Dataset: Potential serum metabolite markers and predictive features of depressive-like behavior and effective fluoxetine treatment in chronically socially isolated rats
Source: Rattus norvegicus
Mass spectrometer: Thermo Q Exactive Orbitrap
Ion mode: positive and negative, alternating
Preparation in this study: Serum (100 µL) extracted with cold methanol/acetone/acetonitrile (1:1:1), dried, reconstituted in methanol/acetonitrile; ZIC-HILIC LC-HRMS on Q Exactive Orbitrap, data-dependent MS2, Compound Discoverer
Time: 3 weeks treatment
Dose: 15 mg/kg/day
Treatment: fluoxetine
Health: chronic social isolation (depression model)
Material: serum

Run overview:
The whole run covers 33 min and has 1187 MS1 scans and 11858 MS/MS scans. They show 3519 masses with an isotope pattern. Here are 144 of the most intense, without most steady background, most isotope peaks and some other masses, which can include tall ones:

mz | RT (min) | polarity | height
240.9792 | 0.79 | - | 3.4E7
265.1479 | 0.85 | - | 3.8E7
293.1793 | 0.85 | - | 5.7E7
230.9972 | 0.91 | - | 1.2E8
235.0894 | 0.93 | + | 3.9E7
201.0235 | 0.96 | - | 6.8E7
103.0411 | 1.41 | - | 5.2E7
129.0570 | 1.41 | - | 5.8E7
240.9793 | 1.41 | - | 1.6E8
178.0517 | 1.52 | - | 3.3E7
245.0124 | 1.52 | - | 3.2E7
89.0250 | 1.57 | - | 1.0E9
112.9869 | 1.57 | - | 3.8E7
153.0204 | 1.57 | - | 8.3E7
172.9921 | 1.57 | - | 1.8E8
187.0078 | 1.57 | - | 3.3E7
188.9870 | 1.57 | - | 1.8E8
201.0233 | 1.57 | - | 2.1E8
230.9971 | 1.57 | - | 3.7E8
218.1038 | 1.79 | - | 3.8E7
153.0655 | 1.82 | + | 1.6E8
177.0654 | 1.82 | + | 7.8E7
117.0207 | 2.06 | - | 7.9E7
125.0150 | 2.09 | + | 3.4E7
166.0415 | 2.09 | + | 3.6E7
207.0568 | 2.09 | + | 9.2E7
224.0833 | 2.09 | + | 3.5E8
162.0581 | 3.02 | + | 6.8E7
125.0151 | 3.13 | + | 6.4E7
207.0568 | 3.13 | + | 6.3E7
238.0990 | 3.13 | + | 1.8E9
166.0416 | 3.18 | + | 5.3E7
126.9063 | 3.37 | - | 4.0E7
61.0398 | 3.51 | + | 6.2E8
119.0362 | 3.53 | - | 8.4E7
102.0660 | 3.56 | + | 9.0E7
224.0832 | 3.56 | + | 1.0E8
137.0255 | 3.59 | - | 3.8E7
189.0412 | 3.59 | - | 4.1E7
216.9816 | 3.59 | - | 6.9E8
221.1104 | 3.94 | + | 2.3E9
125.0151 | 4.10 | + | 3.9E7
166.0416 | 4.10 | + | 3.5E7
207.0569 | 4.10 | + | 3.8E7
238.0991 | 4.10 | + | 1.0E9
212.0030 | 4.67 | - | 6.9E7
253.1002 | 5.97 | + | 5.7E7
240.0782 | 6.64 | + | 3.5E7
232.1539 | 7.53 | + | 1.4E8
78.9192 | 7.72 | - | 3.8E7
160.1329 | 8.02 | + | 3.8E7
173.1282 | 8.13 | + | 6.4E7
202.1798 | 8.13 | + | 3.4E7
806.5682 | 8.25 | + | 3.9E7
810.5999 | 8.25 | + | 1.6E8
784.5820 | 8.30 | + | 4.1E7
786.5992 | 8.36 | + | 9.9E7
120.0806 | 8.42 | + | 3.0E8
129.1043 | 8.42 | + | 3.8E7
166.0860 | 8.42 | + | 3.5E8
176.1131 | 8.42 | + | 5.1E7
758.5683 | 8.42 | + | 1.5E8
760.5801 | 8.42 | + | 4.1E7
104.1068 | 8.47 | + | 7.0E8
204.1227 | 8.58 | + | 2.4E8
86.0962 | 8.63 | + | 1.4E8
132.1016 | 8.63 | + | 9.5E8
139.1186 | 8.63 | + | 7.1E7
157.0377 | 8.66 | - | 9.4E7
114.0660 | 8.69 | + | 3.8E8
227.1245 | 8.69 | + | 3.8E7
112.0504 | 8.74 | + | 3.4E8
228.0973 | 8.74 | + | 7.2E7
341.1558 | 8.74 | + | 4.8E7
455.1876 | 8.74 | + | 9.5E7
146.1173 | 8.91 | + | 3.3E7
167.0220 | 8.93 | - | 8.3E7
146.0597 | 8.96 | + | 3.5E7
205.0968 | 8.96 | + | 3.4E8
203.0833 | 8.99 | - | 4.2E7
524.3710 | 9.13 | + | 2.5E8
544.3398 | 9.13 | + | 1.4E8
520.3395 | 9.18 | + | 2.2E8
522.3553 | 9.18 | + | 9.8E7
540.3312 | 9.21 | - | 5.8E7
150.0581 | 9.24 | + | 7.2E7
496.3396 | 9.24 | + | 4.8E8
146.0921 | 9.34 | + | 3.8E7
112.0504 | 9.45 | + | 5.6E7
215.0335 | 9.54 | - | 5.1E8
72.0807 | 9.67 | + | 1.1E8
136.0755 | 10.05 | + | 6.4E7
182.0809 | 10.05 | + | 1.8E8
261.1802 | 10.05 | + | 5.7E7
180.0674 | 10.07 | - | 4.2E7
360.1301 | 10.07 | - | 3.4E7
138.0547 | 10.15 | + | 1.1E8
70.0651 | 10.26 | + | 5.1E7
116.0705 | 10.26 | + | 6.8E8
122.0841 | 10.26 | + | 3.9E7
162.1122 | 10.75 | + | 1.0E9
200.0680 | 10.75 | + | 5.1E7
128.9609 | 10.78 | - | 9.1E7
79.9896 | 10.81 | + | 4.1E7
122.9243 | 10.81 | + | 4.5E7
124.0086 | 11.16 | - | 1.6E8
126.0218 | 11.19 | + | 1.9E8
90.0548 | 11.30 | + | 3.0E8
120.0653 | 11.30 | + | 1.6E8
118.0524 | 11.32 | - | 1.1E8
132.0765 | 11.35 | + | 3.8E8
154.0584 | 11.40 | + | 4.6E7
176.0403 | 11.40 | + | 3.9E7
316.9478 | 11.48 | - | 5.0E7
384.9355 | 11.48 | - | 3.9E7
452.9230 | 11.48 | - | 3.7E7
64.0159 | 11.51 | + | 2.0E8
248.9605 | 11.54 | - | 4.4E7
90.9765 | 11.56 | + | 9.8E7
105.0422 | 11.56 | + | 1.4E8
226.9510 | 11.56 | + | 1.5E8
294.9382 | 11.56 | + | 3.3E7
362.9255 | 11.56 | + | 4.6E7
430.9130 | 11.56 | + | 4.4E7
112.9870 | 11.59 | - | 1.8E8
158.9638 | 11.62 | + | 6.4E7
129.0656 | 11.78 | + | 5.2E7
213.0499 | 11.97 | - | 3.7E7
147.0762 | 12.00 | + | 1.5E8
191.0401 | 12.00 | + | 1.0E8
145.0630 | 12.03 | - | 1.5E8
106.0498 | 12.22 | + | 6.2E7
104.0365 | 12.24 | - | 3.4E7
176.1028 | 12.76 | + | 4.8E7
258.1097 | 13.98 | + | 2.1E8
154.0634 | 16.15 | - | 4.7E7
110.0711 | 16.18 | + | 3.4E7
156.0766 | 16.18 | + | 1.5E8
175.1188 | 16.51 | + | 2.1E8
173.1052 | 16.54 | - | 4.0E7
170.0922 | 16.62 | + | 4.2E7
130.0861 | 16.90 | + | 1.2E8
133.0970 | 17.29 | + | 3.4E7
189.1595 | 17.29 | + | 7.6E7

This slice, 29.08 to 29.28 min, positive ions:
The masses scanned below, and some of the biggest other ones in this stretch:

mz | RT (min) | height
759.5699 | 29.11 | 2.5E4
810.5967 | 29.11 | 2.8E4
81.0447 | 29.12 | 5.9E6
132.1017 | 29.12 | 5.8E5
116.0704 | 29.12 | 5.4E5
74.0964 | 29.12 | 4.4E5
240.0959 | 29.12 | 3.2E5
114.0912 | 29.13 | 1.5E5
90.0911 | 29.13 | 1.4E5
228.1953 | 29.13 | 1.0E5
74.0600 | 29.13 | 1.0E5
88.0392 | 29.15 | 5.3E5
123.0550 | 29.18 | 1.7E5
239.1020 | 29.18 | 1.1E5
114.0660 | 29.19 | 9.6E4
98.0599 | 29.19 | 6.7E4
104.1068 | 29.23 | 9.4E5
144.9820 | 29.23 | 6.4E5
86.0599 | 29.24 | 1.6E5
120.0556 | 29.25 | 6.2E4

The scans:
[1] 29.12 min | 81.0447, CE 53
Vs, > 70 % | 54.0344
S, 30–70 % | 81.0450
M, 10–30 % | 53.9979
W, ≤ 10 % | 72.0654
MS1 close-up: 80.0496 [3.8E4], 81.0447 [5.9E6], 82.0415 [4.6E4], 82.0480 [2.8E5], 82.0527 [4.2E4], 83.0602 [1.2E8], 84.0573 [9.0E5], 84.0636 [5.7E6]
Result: Mass differences fit HCN to 54.0344. Ion C4H5N2+, likely [M+H]+ of C4H4N2; structure open.
Possible structures for C4H4N2 [M+H]+ (probability):
- Pyrimidine, c1cncnc1 (0.37)
- Pyrazine, c1cnccn1 (0.17)
- Pyridazine, c1ccnnc1 (0.05)
- something else (0.41)

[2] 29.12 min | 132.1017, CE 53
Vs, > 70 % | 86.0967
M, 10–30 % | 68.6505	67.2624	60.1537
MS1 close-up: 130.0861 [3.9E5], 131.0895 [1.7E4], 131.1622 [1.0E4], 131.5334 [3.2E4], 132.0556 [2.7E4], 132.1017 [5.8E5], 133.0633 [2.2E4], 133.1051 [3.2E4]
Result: Mass differences fit CH2O2 to 86.0967. Ion C6H14NO2+, likely [M+H]+ of C6H13NO2; structure open. Class: Carboxylic acids and derivatives. This scan alone may not settle the call.
Possible structures for C6H13NO2 [M+H]+ (probability):
- Isoleucine, CCC(C)C(N)C(=O)O (0.27)
- Norleucine, CCCCC(N)C(=O)O (0.05)
- something else (0.68)

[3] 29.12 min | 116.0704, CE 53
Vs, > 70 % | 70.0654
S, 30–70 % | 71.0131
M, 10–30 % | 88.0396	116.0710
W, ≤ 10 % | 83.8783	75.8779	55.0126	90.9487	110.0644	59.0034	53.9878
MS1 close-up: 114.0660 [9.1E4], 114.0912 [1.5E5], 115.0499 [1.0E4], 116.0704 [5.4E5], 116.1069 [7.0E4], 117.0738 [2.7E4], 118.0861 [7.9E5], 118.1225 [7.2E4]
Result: Mass differences fit C2H4 to 88.0396, C2H7N to 71.0131, CH2O2 to 70.0654. [M+H]+ of C5H9NO2; best candidate, uncertain: Proline, O=C(O)C1CCCN1. Class: Carboxylic acids and derivatives.
Possible structures for C5H9NO2 [M+H]+ (probability):
- Proline, O=C(O)C1CCCN1 (0.58)
- something else (0.42)

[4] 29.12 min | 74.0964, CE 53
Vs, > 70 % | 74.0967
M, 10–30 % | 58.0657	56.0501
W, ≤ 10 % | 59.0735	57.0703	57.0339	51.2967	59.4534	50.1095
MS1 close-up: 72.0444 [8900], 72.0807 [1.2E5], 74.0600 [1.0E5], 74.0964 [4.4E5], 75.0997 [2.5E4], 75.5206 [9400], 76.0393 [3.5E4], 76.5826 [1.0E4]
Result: Mass differences fit NH3 to 57.0703. Ion formula C4H12N+; adduct and structure open.

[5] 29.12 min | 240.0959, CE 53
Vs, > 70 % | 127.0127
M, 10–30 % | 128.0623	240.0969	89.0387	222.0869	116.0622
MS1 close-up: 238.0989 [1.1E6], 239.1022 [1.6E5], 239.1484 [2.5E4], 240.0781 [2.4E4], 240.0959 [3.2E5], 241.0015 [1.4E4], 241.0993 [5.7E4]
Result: Mass differences fit H2O to 222.0869. Ion formula C13H17ClNO+; adduct and structure open. The selected precursor is its M+2 isotope peak.

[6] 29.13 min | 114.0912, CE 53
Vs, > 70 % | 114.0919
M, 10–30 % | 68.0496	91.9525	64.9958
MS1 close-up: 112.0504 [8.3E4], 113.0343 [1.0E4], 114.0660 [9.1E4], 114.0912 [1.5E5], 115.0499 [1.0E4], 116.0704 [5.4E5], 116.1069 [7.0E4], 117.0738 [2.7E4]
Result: Mass differences fit C2H6O to 68.0496. Ion C6H12NO+, likely [M+H]+ of C6H11NO; structure open.

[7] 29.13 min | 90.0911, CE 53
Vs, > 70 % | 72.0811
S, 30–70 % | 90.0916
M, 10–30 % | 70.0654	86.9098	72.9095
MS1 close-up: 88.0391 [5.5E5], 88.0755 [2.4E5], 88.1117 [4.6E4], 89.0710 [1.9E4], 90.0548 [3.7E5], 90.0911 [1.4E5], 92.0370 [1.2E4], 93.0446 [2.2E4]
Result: Mass differences fit H2O to 72.0811. Ion C4H12NO+, likely [M+H]+ of C4H11NO; structure open. The spectrum may be mixed.
Possible structures for C4H11NO [M+H]+ (probability):
- Dimethylethanolamine, CN(C)CCO (0.41)
- 2-(ethylamino)ethanol, CCNCCO (0.09)
- propan-2-yloxymethanamine, CC(C)OCN (0.04)
- something else (0.46)

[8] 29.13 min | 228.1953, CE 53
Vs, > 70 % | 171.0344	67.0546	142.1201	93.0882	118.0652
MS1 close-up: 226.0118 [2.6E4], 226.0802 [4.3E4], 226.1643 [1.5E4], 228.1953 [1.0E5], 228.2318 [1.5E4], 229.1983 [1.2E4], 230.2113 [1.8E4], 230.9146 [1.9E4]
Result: Ion formula probably C13H26NO2+. Much of the strong signal is not assigned to this ion.

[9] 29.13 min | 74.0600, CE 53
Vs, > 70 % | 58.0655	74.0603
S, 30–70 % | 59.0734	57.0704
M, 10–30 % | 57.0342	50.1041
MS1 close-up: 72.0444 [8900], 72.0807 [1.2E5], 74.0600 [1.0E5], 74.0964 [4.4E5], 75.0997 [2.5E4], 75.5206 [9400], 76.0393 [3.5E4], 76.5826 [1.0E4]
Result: Ion formula C3H8NO+; adduct and structure open. The spectrum may be mixed.

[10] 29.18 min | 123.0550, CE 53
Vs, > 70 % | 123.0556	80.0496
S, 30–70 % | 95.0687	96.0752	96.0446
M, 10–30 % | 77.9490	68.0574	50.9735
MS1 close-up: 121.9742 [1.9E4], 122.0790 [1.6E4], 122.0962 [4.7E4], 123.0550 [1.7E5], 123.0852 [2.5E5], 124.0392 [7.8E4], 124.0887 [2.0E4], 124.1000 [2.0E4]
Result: Mass differences fit HCN to 96.0446, HNCO to 80.0496. Best structure, with high confidence: Nicotinamide, NC(=O)c1cccnc1 (C6H6N2O, [M+H]+). The spectrum may be mixed.

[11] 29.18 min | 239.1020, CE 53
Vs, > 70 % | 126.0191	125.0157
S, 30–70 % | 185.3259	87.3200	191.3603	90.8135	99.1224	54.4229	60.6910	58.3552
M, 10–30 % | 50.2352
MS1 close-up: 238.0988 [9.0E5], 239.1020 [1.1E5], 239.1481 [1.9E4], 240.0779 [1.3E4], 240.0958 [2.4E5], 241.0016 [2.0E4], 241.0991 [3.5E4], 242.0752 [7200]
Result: Ion formula probably C11H15N2O4+. This scan alone may not settle the call. Much of the strong signal is not assigned to this ion.

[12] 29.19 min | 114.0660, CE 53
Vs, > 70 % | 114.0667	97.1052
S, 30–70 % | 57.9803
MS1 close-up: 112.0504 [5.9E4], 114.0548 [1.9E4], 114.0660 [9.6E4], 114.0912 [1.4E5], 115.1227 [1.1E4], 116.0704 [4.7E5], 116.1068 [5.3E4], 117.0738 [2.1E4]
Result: Ion formula probably C4H8N3O+. This scan alone may not settle the call. The spectrum may be mixed.

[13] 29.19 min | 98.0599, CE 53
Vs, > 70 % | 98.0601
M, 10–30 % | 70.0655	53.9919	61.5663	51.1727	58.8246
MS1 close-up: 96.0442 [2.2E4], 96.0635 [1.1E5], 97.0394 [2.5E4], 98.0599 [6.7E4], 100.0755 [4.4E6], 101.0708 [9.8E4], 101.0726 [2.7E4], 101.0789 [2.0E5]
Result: Mass differences fit CO to 70.0655. Ion formula C5H8NO+; adduct and structure open. This scan alone may not settle the call.

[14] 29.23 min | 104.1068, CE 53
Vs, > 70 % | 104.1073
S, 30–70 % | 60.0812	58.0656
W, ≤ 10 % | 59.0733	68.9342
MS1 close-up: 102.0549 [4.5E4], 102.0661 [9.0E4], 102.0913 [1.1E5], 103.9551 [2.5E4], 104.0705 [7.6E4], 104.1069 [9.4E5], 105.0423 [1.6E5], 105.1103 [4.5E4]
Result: Mass differences fit C2H6O to 58.0656. [M]+ of C5H14NO; best candidate, uncertain: Choline, C[N+](C)(C)CCO. Class: Organonitrogen compounds.
Possible structures for C5H14NO [M]+ (probability):
- Choline, C[N+](C)(C)CCO (0.67)
- something else (0.33)

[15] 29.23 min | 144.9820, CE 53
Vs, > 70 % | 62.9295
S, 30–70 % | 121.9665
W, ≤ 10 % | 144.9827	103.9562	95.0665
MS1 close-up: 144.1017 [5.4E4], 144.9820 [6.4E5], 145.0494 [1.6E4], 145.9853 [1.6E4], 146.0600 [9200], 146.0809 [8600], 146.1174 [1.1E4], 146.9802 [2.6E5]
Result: Likely inorganic or metal-containing ion.

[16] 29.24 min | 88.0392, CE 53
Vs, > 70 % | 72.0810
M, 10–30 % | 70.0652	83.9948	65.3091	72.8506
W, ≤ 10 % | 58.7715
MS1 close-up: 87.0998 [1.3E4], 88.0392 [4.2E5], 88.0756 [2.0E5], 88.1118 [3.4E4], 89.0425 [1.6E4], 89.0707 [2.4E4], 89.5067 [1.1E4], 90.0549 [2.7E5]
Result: Ion formula C3H6NO2+; adduct and structure open. Much of the strong signal is not assigned to this ion.

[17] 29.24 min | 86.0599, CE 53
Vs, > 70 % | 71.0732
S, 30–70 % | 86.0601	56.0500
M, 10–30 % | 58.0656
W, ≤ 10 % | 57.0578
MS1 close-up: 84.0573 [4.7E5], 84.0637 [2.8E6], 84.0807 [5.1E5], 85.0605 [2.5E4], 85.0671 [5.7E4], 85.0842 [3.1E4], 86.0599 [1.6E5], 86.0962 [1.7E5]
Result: Mass differences fit CH2O to 56.0500. Ion C4H8NO+, likely [M+H]+ of C4H7NO; structure open. The spectrum may be mixed.

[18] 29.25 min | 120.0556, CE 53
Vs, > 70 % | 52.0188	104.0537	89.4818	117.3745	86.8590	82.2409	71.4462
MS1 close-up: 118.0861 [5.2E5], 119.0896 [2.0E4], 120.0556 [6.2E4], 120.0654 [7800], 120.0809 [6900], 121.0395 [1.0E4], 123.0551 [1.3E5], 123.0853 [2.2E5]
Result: Ion formula probably C6H6N3+. This scan alone may not settle the call. Much of the strong signal is not assigned to this ion.

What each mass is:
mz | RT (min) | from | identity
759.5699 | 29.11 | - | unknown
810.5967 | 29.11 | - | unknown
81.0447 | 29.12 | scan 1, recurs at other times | probably C4H4N2 [M+H]+ (perhaps background, or a peak's tail)
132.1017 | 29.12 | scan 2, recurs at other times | probably C6H13NO2 [M+H]+ (perhaps background, or a peak's tail)
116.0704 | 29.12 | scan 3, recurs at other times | tentatively Proline, C5H9NO2 [M+H]+ (perhaps background, or a peak's tail)
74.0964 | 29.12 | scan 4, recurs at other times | probably C4H12N+ (perhaps background, or a peak's tail)
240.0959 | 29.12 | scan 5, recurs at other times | perhaps an isotope peak of C13H17ClNO+ (perhaps background, or a peak's tail)
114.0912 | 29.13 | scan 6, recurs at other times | probably C6H11NO [M+H]+ (perhaps background, or a peak's tail)
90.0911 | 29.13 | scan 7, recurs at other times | probably C4H11NO [M+H]+ (the spectrum may be mixed) (perhaps background, or a peak's tail)
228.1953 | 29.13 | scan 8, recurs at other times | tentatively C13H26NO2+ (the spectrum may be mixed) (perhaps background, or a peak's tail)
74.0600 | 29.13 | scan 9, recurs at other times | probably C3H8NO+ (the spectrum may be mixed) (perhaps background, or a peak's tail)
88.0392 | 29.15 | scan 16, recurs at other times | probably C3H6NO2+ (the spectrum may be mixed) (perhaps background, or a peak's tail)
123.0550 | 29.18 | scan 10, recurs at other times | likely Nicotinamide, C6H6N2O [M+H]+ (the spectrum may be mixed) (perhaps background, or a peak's tail)
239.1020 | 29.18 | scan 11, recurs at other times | tentatively C11H15N2O4+ (the spectrum may be mixed) (perhaps background, or a peak's tail)
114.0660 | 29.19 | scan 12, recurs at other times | tentatively C4H8N3O+ (the spectrum may be mixed) (perhaps background, or a peak's tail)
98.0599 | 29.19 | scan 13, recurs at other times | probably C5H8NO+ (perhaps background, or a peak's tail)
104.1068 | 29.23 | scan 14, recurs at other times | tentatively Choline, C5H14NO [M]+ (perhaps background, or a peak's tail)
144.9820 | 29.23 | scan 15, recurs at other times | probably an inorganic or metal-containing ion (perhaps background, or a peak's tail)
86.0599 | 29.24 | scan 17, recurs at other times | probably C4H7NO [M+H]+ (the spectrum may be mixed) (perhaps background, or a peak's tail)
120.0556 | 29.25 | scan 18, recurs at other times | tentatively C6H6N3+ (the spectrum may be mixed) (perhaps background, or a peak's tail)